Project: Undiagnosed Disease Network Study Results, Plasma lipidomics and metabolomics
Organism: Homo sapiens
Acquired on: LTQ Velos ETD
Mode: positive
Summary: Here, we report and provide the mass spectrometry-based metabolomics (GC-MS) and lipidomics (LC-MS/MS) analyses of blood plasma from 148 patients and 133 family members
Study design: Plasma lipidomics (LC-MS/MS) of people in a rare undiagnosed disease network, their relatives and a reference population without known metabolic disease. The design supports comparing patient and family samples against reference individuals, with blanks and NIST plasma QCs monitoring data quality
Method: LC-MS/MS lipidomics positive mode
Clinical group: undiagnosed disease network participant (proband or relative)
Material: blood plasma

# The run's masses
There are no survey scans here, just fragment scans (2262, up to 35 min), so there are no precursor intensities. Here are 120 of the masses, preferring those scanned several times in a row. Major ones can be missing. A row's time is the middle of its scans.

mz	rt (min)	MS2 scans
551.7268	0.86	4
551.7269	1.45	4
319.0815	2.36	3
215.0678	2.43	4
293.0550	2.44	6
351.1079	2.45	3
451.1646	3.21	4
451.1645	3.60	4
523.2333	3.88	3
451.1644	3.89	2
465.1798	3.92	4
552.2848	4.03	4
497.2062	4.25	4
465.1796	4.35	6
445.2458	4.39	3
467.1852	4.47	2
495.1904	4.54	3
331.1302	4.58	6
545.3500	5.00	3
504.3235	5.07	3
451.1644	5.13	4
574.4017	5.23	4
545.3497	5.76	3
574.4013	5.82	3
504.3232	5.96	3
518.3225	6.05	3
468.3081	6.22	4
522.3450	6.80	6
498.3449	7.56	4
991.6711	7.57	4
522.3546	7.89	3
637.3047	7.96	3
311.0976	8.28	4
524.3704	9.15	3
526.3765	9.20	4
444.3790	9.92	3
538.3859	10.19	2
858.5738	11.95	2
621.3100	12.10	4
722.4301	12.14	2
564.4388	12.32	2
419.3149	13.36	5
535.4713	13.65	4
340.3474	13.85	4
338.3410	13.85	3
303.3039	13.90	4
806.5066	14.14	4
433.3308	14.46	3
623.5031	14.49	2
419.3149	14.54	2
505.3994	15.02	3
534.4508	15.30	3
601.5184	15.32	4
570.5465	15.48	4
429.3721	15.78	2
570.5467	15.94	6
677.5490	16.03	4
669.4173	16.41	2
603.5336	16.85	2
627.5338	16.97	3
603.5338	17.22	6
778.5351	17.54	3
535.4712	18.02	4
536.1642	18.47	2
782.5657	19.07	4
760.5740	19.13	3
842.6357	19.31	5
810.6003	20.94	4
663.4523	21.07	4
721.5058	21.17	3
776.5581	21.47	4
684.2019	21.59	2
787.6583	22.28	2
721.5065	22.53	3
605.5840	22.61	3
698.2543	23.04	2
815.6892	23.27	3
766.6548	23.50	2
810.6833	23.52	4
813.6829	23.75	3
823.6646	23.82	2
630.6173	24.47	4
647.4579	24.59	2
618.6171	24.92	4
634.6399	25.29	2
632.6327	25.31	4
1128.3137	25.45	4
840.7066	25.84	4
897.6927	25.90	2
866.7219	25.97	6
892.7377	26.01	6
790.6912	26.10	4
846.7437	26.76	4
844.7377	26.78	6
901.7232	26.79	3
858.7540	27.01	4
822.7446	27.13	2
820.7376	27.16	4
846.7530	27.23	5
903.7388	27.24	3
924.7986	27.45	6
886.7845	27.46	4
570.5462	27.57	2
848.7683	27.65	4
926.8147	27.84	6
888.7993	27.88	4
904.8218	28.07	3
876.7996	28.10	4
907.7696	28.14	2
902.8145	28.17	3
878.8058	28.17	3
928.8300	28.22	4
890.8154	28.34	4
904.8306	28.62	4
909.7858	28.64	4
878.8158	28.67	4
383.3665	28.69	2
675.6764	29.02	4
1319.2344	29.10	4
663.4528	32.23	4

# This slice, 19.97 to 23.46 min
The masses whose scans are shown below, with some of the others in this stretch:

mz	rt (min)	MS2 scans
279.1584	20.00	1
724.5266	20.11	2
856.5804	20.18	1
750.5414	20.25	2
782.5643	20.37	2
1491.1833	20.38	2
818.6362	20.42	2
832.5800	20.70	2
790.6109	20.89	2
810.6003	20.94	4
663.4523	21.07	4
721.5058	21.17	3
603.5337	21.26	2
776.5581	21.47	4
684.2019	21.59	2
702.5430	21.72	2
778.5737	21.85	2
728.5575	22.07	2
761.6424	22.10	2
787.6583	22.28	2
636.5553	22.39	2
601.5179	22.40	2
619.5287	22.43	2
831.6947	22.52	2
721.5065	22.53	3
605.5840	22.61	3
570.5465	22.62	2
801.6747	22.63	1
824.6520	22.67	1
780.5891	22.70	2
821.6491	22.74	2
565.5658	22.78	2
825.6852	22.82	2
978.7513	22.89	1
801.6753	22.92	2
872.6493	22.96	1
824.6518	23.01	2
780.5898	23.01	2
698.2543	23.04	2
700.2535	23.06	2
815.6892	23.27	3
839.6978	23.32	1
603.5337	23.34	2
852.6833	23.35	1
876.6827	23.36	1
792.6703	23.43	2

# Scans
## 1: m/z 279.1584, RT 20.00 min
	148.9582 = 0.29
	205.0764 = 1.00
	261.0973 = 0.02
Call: The ion is C16H23O4+. A better scan would help confirm this. Some main peaks are unassigned, so the spectrum may be mixed.

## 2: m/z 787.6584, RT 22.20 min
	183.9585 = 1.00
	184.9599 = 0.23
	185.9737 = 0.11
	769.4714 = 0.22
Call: Best ion formula, uncertain: C45H90N2O6P+. The selected precursor is its M+2 isotope peak.

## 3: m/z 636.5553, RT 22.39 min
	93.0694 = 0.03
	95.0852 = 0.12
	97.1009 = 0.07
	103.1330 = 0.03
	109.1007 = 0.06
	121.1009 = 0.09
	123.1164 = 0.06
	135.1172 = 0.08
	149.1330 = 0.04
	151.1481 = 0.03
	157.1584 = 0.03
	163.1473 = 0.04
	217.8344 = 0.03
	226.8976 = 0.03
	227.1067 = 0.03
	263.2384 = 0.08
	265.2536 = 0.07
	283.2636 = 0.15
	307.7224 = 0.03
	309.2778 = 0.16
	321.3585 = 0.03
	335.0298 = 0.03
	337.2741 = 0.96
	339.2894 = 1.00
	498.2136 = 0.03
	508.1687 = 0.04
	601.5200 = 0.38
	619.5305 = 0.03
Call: The fragments point to diacylglycerol: DG 18:1_18:2, C39H70O5, [M+NH4]+.
Annotated peaks:
95.0852 C7H11+
97.1009 C7H13+
109.1007 C8H13+
121.1009 C9H13+
123.1164 C9H15+
135.1172 C10H15+
149.1330 C11H17+
163.1473 C12H19+
265.2536 C18H33O+
283.2636 C18H35O2+
309.2778 C20H37O2+
337.2741 C21H37O3+
339.2894 C21H39O3+
601.5200 C39H69O4+ (H2O + NH3 lost)

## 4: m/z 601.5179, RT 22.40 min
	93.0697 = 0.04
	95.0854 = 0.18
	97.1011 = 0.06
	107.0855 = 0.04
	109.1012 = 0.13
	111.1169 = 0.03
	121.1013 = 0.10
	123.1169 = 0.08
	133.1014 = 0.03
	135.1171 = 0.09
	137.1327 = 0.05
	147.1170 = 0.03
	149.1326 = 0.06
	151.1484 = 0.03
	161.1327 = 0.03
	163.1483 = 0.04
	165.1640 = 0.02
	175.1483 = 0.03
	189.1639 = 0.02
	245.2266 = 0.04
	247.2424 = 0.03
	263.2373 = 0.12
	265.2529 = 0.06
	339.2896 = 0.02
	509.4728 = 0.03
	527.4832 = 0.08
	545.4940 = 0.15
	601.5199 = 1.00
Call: Elutes with scan 3, and together they fit one molecule, C39H70O5, as [M+NH4]+ there and [M+H-H2O]+ here. That would make the ion C39H69O4+.
Annotated peaks:
93.0697 C7H9+
95.0854 C7H11+
97.1011 C7H13+
107.0855 C8H11+
109.1012 C8H13+
111.1169 C8H15+
121.1013 C9H13+
123.1169 C9H15+
133.1014 C10H13+
135.1171 C10H15+
137.1327 C10H17+
147.1170 C11H15+
149.1326 C11H17+
151.1484 C11H19+
161.1327 C12H17+
163.1483 C12H19+
165.1640 C12H21+
175.1483 C13H19+
189.1639 C14H21+
245.2266 C18H29+
247.2424 C18H31+
263.2373 C18H31O+
265.2529 C18H33O+
339.2896 C21H39O3+
509.4728 C36H61O+ (C3H8O3 lost)
527.4832 C36H63O2+ (C3H6O2 lost)
545.4940 C36H65O3+ (C3H4O lost)
601.5199 C39H69O4+ (precursor)

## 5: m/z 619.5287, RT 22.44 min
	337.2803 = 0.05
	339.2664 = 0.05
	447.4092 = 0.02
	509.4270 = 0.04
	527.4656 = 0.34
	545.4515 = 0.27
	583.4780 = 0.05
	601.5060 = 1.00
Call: Comes out with scan 3, and together they fit one molecule, C39H70O5, as [M+NH4]+ there and [M+H]+ here. The ion is then C39H71O5+.

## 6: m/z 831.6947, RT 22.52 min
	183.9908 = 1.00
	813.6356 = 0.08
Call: Best ion formula, uncertain: C47H96N2O7P+. A better scan would help confirm this.

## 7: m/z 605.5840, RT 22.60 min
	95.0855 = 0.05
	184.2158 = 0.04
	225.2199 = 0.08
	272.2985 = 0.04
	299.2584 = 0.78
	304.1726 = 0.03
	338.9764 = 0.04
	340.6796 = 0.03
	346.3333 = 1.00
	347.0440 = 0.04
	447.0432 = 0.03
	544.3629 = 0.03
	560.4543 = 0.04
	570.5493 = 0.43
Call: Precursor loses H2O + NH3 to 570.5493. Small ions: 95.0855 C7H11+.

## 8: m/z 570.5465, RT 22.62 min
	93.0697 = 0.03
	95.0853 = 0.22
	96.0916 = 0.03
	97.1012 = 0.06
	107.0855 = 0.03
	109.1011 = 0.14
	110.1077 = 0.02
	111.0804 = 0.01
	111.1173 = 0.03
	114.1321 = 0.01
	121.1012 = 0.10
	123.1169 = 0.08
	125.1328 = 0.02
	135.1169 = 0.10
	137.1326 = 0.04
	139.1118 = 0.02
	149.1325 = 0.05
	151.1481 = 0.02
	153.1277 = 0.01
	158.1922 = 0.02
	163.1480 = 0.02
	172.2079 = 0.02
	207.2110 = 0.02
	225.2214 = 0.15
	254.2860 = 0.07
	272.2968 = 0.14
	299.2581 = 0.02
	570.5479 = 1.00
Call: Best ion formula, uncertain: C35H72NO4+. A better scan would help confirm this.
Annotated peaks:
93.0697 C7H9+
95.0853 C7H11+
97.1012 C7H13+
107.0855 C8H11+
109.1011 C8H13+
111.0804 C7H11O+
111.1173 C8H15+
121.1012 C9H13+
123.1169 C9H15+
125.1328 C9H17+
135.1169 C10H15+
137.1326 C10H17+
139.1118 C9H15O+
149.1325 C11H17+
151.1481 C11H19+
153.1277 C10H17O+
163.1480 C12H19+
207.2110 C15H27+
225.2214 C15H29O+
299.2581 C18H35O3+
570.5479 C35H72NO4+ (precursor)

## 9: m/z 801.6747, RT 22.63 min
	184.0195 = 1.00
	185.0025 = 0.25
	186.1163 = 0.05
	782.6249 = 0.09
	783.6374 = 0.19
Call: Best ion formula, uncertain: C46H92N2O6P+. The selected precursor is its M+2 isotope peak.

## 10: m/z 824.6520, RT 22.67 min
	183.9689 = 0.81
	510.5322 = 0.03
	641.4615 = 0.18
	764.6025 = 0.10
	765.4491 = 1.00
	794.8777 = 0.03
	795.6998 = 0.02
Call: Best ion formula, uncertain: C48H91NO7P+. Some main peaks are unassigned, so the spectrum may be mixed.

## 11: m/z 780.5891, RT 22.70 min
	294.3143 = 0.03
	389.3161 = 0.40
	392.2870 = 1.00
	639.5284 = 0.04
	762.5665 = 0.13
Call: Best ion formula, uncertain: C45H83NO7P+. A better scan would help confirm this.

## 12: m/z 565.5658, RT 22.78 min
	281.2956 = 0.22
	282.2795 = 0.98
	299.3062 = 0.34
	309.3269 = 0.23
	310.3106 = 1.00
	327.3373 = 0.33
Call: Likely N-[2-(hexadecanoylamino)ethyl]octadecanamide, CCCCCCCCCCCCCCCCCC(=O)NCCNC(=O)CCCCCCCCCCCCCCC or a close isomer (C36H72N2O2, [M+H]+). Likely class: Fatty Acyls.
Annotated peaks:
281.2956 C18H37N2+
282.2795 C18H36NO+
299.3062 C18H39N2O+
309.3269 C20H41N2+
310.3106 C20H40NO+
327.3373 C20H43N2O+

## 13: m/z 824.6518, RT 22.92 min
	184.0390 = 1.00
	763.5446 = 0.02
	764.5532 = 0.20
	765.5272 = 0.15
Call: Likely formula C48H90NO7P ([M+H]+, ion C48H91NO7P+).
Annotated peaks:
184.0390 C11H6NO2+

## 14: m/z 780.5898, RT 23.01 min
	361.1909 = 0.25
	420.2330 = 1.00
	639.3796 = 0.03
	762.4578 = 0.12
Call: The ion is C45H83NO7P+. A better scan would help confirm this.

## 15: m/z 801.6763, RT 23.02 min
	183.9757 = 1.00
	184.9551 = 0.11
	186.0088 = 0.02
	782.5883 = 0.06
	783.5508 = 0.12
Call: Best ion formula, uncertain: C46H92N2O6P+. The selected precursor is its M+2 isotope peak.

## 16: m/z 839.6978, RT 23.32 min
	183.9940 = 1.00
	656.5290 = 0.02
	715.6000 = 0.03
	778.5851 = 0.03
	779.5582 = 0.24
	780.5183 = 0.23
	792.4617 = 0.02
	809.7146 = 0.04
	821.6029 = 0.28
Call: Likely formula C49H95N2O6P ([M+H]+, ion C49H96N2O6P+). Likely class: Sphingolipids. A better scan would help confirm this.

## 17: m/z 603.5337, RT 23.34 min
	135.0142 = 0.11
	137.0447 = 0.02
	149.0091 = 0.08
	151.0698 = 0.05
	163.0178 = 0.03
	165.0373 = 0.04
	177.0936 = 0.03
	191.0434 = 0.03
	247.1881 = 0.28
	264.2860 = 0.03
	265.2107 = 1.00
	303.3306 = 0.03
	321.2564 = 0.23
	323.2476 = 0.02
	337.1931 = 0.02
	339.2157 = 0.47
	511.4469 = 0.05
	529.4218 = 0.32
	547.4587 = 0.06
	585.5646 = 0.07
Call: Best ion formula, uncertain: C39H71O4+. Some main peaks are unassigned, so the spectrum may be mixed.

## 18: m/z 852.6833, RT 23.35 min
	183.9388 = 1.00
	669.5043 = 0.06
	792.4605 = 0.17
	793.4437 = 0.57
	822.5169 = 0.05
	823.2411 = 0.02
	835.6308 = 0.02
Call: Best ion formula, uncertain: C50H95NO7P+. A better scan would help confirm this. Some main peaks are unassigned, so the spectrum may be mixed.

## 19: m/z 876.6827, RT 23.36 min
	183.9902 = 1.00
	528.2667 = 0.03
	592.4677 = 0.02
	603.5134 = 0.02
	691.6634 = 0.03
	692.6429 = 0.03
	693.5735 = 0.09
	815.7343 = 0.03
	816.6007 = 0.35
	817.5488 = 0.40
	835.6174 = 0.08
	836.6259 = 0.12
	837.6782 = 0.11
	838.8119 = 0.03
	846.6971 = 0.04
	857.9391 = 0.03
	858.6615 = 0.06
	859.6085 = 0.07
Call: Best ion formula, uncertain: C52H95NO7P+. A better scan would help confirm this.

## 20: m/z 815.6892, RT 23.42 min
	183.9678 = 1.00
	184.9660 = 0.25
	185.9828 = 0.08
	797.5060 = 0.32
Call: Best ion formula, uncertain: C47H94N2O6P+. The selected precursor is its M+2 isotope peak.

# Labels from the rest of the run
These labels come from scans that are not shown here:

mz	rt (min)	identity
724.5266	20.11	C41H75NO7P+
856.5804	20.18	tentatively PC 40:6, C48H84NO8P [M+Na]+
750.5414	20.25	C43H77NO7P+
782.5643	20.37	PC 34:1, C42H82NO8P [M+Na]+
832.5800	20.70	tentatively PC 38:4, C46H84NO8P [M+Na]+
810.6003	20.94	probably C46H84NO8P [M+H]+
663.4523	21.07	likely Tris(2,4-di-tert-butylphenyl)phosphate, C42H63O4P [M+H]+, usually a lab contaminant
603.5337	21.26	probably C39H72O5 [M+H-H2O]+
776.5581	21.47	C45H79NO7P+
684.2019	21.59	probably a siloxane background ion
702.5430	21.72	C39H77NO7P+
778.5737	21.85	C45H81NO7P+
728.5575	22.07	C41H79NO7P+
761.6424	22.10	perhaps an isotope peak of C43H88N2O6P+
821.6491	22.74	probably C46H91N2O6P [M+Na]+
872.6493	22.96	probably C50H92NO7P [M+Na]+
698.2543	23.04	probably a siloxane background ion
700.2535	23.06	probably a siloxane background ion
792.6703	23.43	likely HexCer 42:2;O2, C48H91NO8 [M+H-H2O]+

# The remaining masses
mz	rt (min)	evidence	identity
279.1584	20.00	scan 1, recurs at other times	probably C16H23O4+ (the spectrum may be mixed) (perhaps background, or a peak's tail)
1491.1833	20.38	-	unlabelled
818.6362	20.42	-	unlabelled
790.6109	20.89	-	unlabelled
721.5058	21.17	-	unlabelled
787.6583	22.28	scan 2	perhaps an isotope peak of C45H90N2O6P+
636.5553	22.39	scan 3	DG 18:1_18:2, C39H70O5 [M+NH4]+
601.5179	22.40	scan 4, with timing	probably [M+H-H2O]+ of the molecule that gives 636.5553 (DG 18:1_18:2)
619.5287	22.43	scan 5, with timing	probably [M+H]+ of the molecule that gives 636.5553 (DG 18:1_18:2)
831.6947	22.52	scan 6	tentatively C47H96N2O7P+
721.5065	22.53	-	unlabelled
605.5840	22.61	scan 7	unlabelled
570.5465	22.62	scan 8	tentatively C35H72NO4+
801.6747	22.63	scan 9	perhaps an isotope peak of C46H92N2O6P+
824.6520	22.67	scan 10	tentatively C48H91NO7P+ (the spectrum may be mixed)
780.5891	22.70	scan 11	tentatively C45H83NO7P+
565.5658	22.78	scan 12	likely N-[2-(hexadecanoylamino)ethyl]octadecanamide or an isomer, C36H72N2O2 [M+H]+, usually a lab contaminant
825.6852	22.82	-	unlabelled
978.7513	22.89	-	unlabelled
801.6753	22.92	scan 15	perhaps an isotope peak of C46H92N2O6P+
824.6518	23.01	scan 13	probably C48H90NO7P [M+H]+
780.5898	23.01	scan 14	probably C45H83NO7P+
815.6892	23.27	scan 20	perhaps an isotope peak of C47H94N2O6P+
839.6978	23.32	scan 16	probably C49H95N2O6P [M+H]+
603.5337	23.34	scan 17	tentatively C39H71O4+ (the spectrum may be mixed)
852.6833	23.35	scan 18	tentatively C50H95NO7P+ (the spectrum may be mixed)
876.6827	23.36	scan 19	tentatively C52H95NO7P+

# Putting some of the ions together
- At 22.39 min, 3 masses probably come from one molecule, DG 18:1_18:2 (C39H70O5): 636.5553 [M+NH4]+, 619.5287 [M+H]+ and 601.5179 [M+H-H2O]+.